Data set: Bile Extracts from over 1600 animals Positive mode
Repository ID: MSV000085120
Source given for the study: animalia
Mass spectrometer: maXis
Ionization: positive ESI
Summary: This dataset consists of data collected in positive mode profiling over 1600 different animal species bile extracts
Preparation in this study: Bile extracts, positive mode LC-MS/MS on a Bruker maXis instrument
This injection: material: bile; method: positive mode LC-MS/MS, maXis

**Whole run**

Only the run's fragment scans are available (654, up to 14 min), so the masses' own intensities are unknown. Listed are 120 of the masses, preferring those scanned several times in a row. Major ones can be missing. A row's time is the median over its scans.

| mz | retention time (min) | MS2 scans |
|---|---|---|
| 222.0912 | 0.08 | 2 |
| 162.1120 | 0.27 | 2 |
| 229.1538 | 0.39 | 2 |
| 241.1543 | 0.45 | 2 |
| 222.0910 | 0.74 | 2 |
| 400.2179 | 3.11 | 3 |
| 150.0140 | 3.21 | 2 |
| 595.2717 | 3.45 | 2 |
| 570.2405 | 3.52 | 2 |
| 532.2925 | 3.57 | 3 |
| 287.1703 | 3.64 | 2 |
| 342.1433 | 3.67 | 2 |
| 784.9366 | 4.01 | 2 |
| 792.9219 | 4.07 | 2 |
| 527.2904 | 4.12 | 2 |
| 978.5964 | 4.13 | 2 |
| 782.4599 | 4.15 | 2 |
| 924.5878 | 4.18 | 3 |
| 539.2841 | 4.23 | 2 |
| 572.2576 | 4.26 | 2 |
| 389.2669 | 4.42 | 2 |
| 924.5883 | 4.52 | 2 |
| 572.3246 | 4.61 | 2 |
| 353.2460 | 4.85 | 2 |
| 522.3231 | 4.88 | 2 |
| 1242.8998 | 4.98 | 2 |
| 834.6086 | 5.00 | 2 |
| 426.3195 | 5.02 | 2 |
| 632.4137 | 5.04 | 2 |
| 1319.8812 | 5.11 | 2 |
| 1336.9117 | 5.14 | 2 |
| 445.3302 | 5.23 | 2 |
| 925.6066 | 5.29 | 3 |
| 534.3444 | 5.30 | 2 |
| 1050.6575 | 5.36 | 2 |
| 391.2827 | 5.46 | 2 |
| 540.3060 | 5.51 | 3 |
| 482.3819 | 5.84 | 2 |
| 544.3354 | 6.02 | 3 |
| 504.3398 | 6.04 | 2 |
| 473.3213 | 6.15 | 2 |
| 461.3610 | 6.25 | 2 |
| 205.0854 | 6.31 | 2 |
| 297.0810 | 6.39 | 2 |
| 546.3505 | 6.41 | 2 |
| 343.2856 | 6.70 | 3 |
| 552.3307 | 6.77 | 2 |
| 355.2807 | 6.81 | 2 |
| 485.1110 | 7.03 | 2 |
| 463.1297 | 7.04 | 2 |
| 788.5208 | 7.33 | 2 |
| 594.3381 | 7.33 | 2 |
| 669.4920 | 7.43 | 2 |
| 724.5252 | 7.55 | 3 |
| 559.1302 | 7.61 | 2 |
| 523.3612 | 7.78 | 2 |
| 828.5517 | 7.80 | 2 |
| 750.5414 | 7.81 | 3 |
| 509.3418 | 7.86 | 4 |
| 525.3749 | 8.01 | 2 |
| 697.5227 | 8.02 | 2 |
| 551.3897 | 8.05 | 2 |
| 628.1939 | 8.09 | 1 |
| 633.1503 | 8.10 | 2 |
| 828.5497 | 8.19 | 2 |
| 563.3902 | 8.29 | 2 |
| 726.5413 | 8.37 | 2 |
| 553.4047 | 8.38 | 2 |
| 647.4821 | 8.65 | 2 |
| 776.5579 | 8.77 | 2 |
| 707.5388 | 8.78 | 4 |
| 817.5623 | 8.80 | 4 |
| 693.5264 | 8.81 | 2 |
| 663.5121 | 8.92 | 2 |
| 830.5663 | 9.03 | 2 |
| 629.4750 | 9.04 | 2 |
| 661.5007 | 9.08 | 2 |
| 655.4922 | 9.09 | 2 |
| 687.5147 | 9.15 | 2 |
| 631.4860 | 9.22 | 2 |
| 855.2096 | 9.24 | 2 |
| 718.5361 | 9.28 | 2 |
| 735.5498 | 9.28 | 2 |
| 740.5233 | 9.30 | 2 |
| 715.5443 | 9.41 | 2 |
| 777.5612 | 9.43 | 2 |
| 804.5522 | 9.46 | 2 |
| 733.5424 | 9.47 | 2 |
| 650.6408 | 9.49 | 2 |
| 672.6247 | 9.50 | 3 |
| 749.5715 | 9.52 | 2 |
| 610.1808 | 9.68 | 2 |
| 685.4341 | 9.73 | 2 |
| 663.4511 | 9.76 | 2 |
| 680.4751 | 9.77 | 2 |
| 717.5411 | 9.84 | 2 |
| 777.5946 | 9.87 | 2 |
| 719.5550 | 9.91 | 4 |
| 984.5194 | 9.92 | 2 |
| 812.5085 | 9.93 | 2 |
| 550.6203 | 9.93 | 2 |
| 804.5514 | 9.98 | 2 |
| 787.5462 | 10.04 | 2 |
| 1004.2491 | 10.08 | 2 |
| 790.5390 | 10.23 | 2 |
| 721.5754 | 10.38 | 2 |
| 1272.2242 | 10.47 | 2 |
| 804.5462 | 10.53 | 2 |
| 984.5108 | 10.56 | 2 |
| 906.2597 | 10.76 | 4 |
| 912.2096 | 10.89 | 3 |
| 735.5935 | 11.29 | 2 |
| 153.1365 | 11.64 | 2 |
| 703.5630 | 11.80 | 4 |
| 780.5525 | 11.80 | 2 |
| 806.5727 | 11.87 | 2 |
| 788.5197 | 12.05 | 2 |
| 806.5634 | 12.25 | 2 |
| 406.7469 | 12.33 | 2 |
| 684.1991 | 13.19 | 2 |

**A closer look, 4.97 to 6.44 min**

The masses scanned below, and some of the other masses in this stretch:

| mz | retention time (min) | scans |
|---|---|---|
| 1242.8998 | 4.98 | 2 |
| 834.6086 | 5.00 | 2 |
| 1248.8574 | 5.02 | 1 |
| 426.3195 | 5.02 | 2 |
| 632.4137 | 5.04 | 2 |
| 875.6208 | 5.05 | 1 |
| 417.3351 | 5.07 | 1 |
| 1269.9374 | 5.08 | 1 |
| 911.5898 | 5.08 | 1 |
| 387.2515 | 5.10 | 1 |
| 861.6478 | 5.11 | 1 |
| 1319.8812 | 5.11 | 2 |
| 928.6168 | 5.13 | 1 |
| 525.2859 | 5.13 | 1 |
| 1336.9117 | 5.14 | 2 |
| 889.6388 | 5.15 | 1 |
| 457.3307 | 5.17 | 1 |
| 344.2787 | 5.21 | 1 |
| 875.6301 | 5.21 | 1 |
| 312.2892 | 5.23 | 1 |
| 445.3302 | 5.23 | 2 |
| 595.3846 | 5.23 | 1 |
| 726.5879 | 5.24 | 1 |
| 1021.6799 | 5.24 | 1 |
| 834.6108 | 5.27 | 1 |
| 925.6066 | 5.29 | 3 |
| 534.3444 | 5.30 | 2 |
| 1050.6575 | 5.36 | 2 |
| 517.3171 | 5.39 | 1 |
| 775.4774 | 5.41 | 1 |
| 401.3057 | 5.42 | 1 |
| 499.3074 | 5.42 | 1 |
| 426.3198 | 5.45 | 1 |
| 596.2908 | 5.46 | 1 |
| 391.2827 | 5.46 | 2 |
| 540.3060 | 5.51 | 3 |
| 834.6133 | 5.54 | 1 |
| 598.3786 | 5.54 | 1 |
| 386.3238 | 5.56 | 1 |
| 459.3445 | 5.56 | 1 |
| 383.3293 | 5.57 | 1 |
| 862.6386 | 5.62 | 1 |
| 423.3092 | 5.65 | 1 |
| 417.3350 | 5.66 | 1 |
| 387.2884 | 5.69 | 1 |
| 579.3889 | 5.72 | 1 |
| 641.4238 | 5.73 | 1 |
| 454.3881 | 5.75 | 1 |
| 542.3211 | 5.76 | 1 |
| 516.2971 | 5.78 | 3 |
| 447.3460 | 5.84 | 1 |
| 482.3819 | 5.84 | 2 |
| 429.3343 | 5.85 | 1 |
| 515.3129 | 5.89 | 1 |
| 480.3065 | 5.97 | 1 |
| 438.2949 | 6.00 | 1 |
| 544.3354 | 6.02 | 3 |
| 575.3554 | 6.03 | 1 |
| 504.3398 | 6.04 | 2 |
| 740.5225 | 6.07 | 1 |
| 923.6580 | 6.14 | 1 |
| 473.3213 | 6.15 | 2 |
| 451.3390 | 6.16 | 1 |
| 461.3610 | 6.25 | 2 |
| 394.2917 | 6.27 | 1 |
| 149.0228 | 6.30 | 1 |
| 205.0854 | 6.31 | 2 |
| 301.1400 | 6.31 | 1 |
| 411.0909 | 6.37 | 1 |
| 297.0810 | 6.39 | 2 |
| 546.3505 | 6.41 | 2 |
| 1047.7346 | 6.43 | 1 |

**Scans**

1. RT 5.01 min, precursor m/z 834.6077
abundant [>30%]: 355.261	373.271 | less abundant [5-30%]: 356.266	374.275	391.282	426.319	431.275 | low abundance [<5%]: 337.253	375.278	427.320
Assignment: The ion is C48H84NO10+. Estimated probability 0.97. Likely class: Steroids and steroid derivatives.
Assigned peaks: 426.319: C24H44NO5+; 391.282: C24H39O4+; 373.271: C24H37O3+; 355.261: C24H35O2+

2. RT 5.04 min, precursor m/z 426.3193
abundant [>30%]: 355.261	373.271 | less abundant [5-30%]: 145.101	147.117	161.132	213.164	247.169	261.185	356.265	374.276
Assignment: C24H40O5, [M+NH4]+: cholic acid or an isomer (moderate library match). CC(CCC(=O)O)C1CCC2C3C(O)CC4CC(O)CCC4(C)C3CC(O)C12C.
Assigned peaks: 373.271: C24H37O3+ (loss of 2 H2O + NH3); 355.261: C24H35O2+; 213.164: C16H21+; 161.132: C12H17+; 147.117: C11H15+; 145.101: C11H13+

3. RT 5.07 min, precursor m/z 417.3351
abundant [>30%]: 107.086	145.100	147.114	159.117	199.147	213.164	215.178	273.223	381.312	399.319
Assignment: The ion is C27H45O3+. Estimated probability 1.00.
Assigned peaks: 381.312: C27H41O+ (loss of 2 H2O); 273.223: C19H29O+ (loss of C8H16O2); 215.178: C16H23+; 213.164: C16H21+; 199.147: C15H19+; 159.117: C12H15+; 145.100: C11H13+; 107.086: C8H11+

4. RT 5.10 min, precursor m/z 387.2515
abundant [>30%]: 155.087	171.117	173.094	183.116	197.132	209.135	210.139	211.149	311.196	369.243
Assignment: The ion is C24H35O4+. Estimated probability 0.99.
Assigned peaks: 369.243: C24H33O3+ (loss of H2O); 211.149: C16H19+ (loss of C8H16O4); 197.132: C15H17+ (loss of C9H18O4); 183.116: C14H15+; 171.117: C13H15+

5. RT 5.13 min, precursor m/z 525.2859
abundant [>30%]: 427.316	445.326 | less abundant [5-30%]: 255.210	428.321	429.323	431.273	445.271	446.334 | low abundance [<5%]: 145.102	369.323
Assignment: Likely formula C26H46O7S ([M+Na]+, ion C26H46NaO7S+). Estimated probability 0.92.
Assigned peaks: 445.326: C26H46NaO4+ (loss of SO3); 445.271: C25H42NaO3S+ (loss of CH4O4); 431.273: C24H40NaO5+ (loss of C2H6O2S); 427.316: C26H44NaO3+ (loss of H2O4S); 255.210: C19H27+; 145.102: C11H13+

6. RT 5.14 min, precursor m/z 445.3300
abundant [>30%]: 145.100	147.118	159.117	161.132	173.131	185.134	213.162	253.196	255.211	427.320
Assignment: The ion is C28H45O4+. Estimated probability 1.00. Likely class: Steroids and steroid derivatives.
Assigned peaks: 427.320: C28H43O3+ (loss of H2O); 255.211: C19H27+ (loss of C9H18O4); 253.196: C19H25+ (loss of C9H20O4); 213.162: C16H21+; 185.134: C14H17+; 173.131: C13H17+; 161.132: C12H17+; 159.117: C12H15+; 147.118: C11H15+; 145.100: C11H13+

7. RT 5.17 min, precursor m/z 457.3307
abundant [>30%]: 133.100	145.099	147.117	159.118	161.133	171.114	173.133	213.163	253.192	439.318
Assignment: The ion is C29H45O4+. Estimated probability 0.97. Likely class: Steroids and steroid derivatives.
Assigned peaks: 439.318: C29H43O3+ (loss of H2O); 253.192: C19H25+; 213.163: C16H21+; 173.133: C13H17+; 161.133: C12H17+; 147.117: C11H15+; 133.100: C10H13+

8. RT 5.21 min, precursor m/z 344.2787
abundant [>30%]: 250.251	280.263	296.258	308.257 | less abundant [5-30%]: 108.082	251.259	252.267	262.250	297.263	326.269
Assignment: The ion is C19H38NO4+. Estimated probability 1.00.
Assigned peaks: 326.269: C19H36NO3+ (loss of H2O); 308.257: C19H34NO2+ (loss of 2 H2O); 296.258: C18H34NO2+ (loss of CH4O2); 280.263: C18H34NO+ (loss of CH2O2 + H2O); 252.267: C17H34N+ (loss of C2H4O4); 250.251: C17H32N+ (loss of C2H6O4)

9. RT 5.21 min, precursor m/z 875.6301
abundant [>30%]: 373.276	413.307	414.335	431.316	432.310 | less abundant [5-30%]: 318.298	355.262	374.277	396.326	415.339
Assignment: Tentative composition C50H87N2O10+. This ion alone may not settle the call. Estimated probability 0.73.
Assigned peaks: 432.310: C26H42NO4+; 431.316: C27H43O4+; 414.335: C27H44NO2+; 396.326: C27H42NO+; 355.262: C24H35O2+; 318.298: C18H40NO3+

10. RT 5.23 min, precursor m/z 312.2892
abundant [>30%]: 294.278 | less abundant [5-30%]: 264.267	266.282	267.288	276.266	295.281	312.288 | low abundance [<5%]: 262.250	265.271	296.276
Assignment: Likely formula C19H37NO2 ([M+H]+, ion C19H38NO2+). Estimated probability 0.70.
Assigned peaks: 312.288: C19H38NO2+ (precursor); 294.278: C19H36NO+ (loss of H2O); 276.266: C19H34N+ (loss of 2 H2O); 266.282: C18H36N+ (loss of CH2O2); 264.267: C18H34N+ (loss of CH4O2)

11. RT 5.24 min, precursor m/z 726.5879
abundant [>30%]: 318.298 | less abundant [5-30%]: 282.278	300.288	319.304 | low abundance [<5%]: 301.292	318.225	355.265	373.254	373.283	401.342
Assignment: Tentative composition C42H80NO8+. Estimated probability 0.82.
Assigned peaks: 318.298: C18H40NO3+; 318.225: C16H32NO5+; 300.288: C18H38NO2+; 282.278: C18H36NO+

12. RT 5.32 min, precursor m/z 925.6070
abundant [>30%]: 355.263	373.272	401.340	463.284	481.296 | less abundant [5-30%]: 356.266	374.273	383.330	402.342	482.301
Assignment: Tentative composition C44H92N2NaO12P2+. This ion alone may not settle the call. Estimated probability 0.64.

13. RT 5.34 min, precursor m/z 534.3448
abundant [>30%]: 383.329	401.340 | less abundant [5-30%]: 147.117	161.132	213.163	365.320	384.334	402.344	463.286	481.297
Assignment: Likely formula C27H48O7S ([M+NH4]+, ion C27H52NO7S+).

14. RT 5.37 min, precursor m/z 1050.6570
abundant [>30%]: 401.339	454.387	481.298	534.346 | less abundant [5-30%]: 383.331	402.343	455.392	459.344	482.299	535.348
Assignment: Elutes with scan 13, and the two masses fit one molecule, C27H48O7S, as [M+NH4]+ there and [2M+NH4]+ here. So this ion is probably C54H100NO14S2+.
Assigned peaks: 459.344: C29H47O4+; 454.387: C27H52NO4+; 401.339: C27H45O2+

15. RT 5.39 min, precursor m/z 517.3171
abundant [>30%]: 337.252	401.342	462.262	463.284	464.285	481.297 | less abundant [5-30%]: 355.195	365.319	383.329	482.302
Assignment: Likely formula C27H48O7S ([M+H]+, ion C27H49O7S+). Estimated probability 0.92. Likely class: Steroids and steroid derivatives.
Possible structures for C27H48O7S [M+H]+ (probability): CC(CCCC(C)C1CCC2C3C(O)CC4CC(O)CCC4(C)C3CC(O)C12C)COS(=O)(=O)O (in silico): 11%; not listed: 89%
Assigned peaks: 481.297: C27H45O5S+ (loss of 2 H2O); 463.284: C27H43O4S+ (loss of 3 H2O); 401.342: C24H49O2S+ (loss of C3O5); 355.195: C19H31O4S+ (loss of C8H18O3); 337.252: C24H33O+

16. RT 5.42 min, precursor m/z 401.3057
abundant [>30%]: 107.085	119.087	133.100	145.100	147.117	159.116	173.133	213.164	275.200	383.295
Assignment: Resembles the [M+H-2H2O]+ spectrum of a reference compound (CC(CCCO)C1CCC2C3C(O)CC4CC(O)CCC4(C)C3CC(O)C12C, m/z 359.2945); the precursor differs by +C2H2O. Ion formula C26H41O3+. The link is tentative.
Assigned peaks: 383.295: C26H39O2+ (loss of H2O); 275.200: C18H27O2+ (loss of C8H14O); 213.164: C16H21+ (loss of C10H20O3); 173.133: C13H17+; 159.116: C12H15+; 147.117: C11H15+; 145.100: C11H13+; 133.100: C10H13+; 107.085: C8H11+

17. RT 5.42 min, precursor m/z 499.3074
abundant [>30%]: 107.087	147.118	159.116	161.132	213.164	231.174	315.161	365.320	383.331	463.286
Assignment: The ion is C27H47O6S+. Estimated probability 0.97.
Assigned peaks: 463.286: C27H43O4S+ (loss of 2 H2O); 383.331: C24H47OS+ (loss of C3O5); 365.320: C24H45S+ (loss of C3H2O6); 315.161: C16H27O4S+ (loss of C11H20O2); 231.174: C16H23O+; 213.164: C16H21+; 161.132: C12H17+; 159.116: C12H15+; 147.118: C11H15+; 107.087: C8H11+

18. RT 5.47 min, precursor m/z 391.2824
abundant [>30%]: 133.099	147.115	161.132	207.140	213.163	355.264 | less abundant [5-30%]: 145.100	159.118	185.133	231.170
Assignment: The ion is C24H39O4+. Estimated probability 1.00. Likely class: Steroids and steroid derivatives.
Assigned peaks: 355.264: C24H35O2+ (loss of 2 H2O); 213.163: C16H21+ (loss of C8H18O4); 185.133: C14H17+; 161.132: C12H17+; 159.118: C12H15+; 147.115: C11H15+; 145.100: C11H13+

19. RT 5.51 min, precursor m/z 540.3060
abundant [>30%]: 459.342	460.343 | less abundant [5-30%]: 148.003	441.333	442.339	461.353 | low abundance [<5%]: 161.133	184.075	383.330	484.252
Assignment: Tentative composition C27H48NaO7S+. The selected precursor is its M+1 isotope peak. Estimated probability 0.67.

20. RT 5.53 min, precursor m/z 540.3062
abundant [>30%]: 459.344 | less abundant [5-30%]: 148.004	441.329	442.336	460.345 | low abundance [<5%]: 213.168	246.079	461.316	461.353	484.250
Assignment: Tentative composition C27H48NaO7S+. The selected precursor is its M+1 isotope peak. Estimated probability 0.79.

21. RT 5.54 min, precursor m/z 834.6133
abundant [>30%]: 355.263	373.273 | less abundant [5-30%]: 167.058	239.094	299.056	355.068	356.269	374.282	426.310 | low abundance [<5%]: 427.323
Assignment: [2M+NH4]+ of C24H40O5; a weak lead is cholic acid, CC(CCC(=O)O)C1CCC2C3C(O)CC4CC(O)CCC4(C)C3CC(O)C12C or something close to it. This ion alone may not settle the call. Estimated probability 0.64.
Assigned peaks: 374.282: C27H36N+; 373.273: C24H37O3+; 355.263: C24H35O2+; 299.056: C16H11O6+

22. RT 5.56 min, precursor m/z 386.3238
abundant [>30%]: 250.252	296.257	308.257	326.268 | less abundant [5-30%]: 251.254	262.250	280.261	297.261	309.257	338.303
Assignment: Tentative composition C22H44NO4+. Estimated probability 0.52.
Assigned peaks: 338.303: C21H40NO2+ (loss of CH4O2); 326.268: C19H36NO3+ (loss of C3H8O); 308.257: C19H34NO2+; 296.257: C18H34NO2+ (loss of C4H10O2); 280.261: C18H34NO+ (loss of C4H10O3); 250.252: C17H32N+ (loss of C5H12O4)

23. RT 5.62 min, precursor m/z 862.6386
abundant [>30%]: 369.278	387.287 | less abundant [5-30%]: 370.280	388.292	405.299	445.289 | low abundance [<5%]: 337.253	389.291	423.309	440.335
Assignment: The ion is C50H88NO10+. This ion alone may not settle the call. Estimated probability 0.91.
Assigned peaks: 445.289: C34H37+; 405.299: C25H41O4+; 387.287: C25H39O3+; 369.278: C25H37O2+; 337.253: C24H33O+

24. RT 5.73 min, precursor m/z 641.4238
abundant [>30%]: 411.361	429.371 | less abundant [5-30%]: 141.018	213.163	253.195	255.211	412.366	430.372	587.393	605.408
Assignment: Tentative composition C35H61O10+. Estimated probability 0.89.
Assigned peaks: 605.408: C35H57O8+ (loss of 2 H2O); 587.393: C35H55O7+ (loss of 3 H2O); 429.371: C29H49O2+; 411.361: C29H47O+; 255.211: C19H27+; 253.195: C19H25+; 213.163: C16H21+; 141.018: C6H5O4+

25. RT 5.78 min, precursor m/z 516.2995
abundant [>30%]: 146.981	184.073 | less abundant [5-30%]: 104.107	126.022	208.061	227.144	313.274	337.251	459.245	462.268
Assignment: Mass differences fit 3 H2O to 462.268. Fragments with one fitting formula: 104.107 C5H14NO+. No confident formula. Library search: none.

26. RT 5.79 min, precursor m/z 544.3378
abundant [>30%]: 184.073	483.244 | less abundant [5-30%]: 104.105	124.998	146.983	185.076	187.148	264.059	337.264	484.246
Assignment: Likely formula C28H50NO7P ([M+H]+, ion C28H51NO7P+). Estimated probability 0.79.
Assigned peaks: 187.148: C14H19+; 184.073: C5H15NO4P+; 146.983: C4H4O4P+

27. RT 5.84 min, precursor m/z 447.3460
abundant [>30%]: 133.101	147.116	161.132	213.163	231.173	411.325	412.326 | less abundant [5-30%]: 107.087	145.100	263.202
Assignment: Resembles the [M+H-H2O]+ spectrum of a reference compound (CC(CCCO)C1CCC2C3C(O)CC4CC(O)CCC4(C)C3CC(O)C12C, m/z 377.3050); the precursor differs by +C4H6O. Ion formula C28H47O4+. The formula is firmer than the structure.
Assigned peaks: 411.325: C28H43O2+ (loss of 2 H2O); 263.202: C17H27O2+ (loss of C11H20O2); 231.173: C16H23O+; 213.163: C16H21+; 161.132: C12H17+; 147.116: C11H15+; 145.100: C11H13+; 133.101: C10H13+; 107.087: C8H11+

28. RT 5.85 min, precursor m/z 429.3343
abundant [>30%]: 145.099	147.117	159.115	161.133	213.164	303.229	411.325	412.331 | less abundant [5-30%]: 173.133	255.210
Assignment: The ion is C28H45O3+. Estimated probability 1.00. Likely class: Steroids and steroid derivatives.
Assigned peaks: 411.325: C28H43O2+ (loss of H2O); 303.229: C20H31O2+ (loss of C8H14O); 255.210: C19H27+ (loss of C9H18O3); 213.164: C16H21+; 173.133: C13H17+; 161.133: C12H17+; 159.115: C12H15+; 147.117: C11H15+

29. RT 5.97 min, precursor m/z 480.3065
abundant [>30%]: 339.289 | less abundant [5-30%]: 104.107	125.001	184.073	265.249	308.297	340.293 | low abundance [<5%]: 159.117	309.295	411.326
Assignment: The ion is C23H47NO7P+. Estimated probability 1.00.
Assigned peaks: 339.289: C21H39O3+ (loss of C2H8NO4P); 184.073: C5H15NO4P+; 159.117: C12H15+; 125.001: C2H6O4P+; 104.107: C5H14NO+

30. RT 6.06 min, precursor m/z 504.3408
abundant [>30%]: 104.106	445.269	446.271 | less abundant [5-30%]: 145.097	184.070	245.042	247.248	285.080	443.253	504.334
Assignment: Tentatively the lipid LPC O-16:0 (C24H52NO6P, [M+Na]+). Estimated probability 0.59.
Assigned peaks: 445.269: C21H43NaO6P+ (loss of C3H9N); 104.106: C5H14NO+

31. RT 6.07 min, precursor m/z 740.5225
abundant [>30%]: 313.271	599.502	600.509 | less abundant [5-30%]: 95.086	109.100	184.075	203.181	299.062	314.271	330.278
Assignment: The ion is C41H75NO8P+. Estimated probability 1.00.
Assigned peaks: 600.509: C35H71NO4P+ (loss of C6H4O4); 599.502: C39H67O4+ (loss of C2H8NO4P); 330.278: C22H36NO+; 314.271: C18H36NO3+; 313.271: C19H37O3+; 184.075: C12H10NO+; 109.100: C8H13+; 95.086: C7H11+

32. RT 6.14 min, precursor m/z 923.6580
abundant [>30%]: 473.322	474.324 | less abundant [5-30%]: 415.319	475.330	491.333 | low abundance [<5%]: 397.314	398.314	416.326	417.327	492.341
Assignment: The ion is C54H92NaO10+. Estimated probability 1.00.

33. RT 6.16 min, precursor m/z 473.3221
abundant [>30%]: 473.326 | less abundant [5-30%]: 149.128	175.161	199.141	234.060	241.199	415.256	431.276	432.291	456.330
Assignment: Tentative composition C27H46NaO5+. This scan alone may not settle the call.

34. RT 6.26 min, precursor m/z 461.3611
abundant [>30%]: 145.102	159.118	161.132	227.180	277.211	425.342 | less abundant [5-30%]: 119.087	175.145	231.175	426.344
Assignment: Tentative composition C29H49O4+. Estimated probability 0.90.
Assigned peaks: 425.342: C29H45O2+ (loss of 2 H2O); 231.175: C16H23O+; 227.180: C17H23+; 161.132: C12H17+; 159.118: C12H15+; 145.102: C11H13+

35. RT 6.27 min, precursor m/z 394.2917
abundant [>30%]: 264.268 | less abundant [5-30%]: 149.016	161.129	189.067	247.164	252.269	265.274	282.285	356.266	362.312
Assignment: Formula candidates: C23H40NO4+, score 0.14. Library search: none.

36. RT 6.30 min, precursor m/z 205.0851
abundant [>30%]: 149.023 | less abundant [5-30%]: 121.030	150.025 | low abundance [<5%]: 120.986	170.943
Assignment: The ion is C12H13O3+. This scan alone may not settle the call. Estimated probability 0.96.
Assigned peaks: 149.023: C8H5O3+ (loss of C4H8)

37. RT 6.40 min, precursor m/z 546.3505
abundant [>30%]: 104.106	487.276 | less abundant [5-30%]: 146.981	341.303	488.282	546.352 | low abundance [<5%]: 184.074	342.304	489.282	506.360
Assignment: C26H54NO7P, seen as [M+Na]+: LPC 18:0.
Assigned peaks: 546.352: C26H54NNaO7P+ (precursor); 487.276: C23H45NaO7P+ (loss of C3H9N); 341.303: C21H41O3+; 146.981: C2H5NaO4P+; 104.106: C5H14NO+

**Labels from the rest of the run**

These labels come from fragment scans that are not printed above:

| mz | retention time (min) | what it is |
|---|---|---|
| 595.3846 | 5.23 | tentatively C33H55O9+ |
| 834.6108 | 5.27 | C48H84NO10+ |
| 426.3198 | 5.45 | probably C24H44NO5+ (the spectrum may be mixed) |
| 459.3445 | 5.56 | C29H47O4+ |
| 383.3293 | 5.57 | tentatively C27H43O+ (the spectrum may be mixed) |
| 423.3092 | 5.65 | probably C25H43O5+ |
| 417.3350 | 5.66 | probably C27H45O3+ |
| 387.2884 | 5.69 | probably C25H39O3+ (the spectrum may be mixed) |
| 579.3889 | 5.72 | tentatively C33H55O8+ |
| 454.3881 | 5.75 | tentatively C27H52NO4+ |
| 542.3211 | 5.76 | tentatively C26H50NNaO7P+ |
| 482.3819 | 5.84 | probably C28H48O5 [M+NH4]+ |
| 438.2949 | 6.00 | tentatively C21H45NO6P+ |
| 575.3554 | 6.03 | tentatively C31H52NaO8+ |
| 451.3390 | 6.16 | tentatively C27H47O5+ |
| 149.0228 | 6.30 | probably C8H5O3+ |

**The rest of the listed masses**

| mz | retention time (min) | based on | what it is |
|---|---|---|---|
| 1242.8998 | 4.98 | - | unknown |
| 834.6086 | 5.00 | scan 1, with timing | probably [2M+NH4]+ of the molecule that gives 426.3195 (tentatively cholic acid or an isomer) |
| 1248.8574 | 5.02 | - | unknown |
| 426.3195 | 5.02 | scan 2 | tentatively cholic acid or an isomer, C24H40O5 [M+NH4]+ |
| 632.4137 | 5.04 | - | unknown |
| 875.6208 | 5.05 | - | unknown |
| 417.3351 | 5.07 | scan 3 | C27H45O3+ |
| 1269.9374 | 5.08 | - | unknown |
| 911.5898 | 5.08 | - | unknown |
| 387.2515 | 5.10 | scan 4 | C24H35O4+ |
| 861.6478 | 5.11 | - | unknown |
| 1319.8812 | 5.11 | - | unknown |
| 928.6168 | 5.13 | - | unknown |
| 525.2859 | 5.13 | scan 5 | probably C26H46O7S [M+Na]+ |
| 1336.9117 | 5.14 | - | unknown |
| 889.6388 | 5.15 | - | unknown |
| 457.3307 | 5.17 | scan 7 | C29H45O4+ |
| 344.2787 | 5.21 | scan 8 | C19H38NO4+ |
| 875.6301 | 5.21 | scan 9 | tentatively C50H87N2O10+ |
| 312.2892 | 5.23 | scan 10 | probably C19H37NO2 [M+H]+ |
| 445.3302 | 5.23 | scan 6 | C28H45O4+ |
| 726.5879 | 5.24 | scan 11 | tentatively C42H80NO8+ |
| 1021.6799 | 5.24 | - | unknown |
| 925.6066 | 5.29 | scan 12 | tentatively C44H92N2NaO12P2+ |
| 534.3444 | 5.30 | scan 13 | probably C27H48O7S [M+NH4]+ |
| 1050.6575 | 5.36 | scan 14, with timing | probably [2M+NH4]+ of the molecule that gives 517.3171 (C27H48O7S) |
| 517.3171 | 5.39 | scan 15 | probably C27H48O7S [M+H]+ |
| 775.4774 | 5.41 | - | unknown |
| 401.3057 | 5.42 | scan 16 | C26H41O3+ |
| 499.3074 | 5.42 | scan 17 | C27H47O6S+ |
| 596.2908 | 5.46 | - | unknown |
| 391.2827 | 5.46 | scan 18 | C24H39O4+ |
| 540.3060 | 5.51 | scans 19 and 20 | perhaps an isotope peak of C27H48NaO7S+ |
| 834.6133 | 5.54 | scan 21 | tentatively cholic acid or an isomer, C24H40O5 [2M+NH4]+ |
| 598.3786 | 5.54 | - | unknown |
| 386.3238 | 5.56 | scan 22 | tentatively C22H44NO4+ |
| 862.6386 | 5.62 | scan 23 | probably C50H88NO10+ |
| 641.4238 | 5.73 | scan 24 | tentatively C35H61O10+ |
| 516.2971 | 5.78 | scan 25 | unknown |
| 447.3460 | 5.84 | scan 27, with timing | probably [M+H-H2O]+ of the molecule that gives 482.3819 (C28H48O5) |
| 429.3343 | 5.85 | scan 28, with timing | probably [M+H-2H2O]+ of the molecule that gives 482.3819 (C28H48O5) |
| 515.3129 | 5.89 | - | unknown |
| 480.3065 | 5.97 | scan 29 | C23H47NO7P+ |
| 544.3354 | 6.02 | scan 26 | probably C28H50NO7P [M+H]+ |
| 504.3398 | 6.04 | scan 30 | tentatively LPC O-16:0, C24H52NO6P [M+Na]+ |
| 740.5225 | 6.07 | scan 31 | C41H75NO8P+ |
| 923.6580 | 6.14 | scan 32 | C54H92NaO10+ |
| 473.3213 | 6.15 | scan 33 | tentatively C27H46NaO5+ |
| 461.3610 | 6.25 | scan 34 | tentatively C29H49O4+ |
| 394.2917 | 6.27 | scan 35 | unknown |
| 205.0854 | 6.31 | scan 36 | probably C12H13O3+ |
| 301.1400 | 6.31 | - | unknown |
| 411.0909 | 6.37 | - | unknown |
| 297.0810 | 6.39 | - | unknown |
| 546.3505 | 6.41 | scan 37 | putatively LPC 18:0, C26H54NO7P [M+Na]+ |
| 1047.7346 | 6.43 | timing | probably [2M+H]+ of the molecule that gives 546.3505 (putatively LPC 18:0) |

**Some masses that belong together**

- At 5.02 min, 2 masses probably come from one molecule, tentatively cholic acid or an isomer (C24H40O5): 426.3195 [M+NH4]+ and 834.6086 [2M+NH4]+.
- At 5.39 min, 2 masses probably come from one molecule, C27H48O7S: 517.3171 [M+H]+ and 1050.6575 [2M+NH4]+.
- At 5.84 min, 3 masses probably come from one molecule, C28H48O5: 482.3819 [M+NH4]+, 447.3460 [M+H-H2O]+ and 429.3343 [M+H-2H2O]+.
- At 6.41 min, 2 masses probably come from one molecule, putatively LPC 18:0 (C26H54NO7P): 546.3505 [M+Na]+ and 1047.7346 [2M+H]+.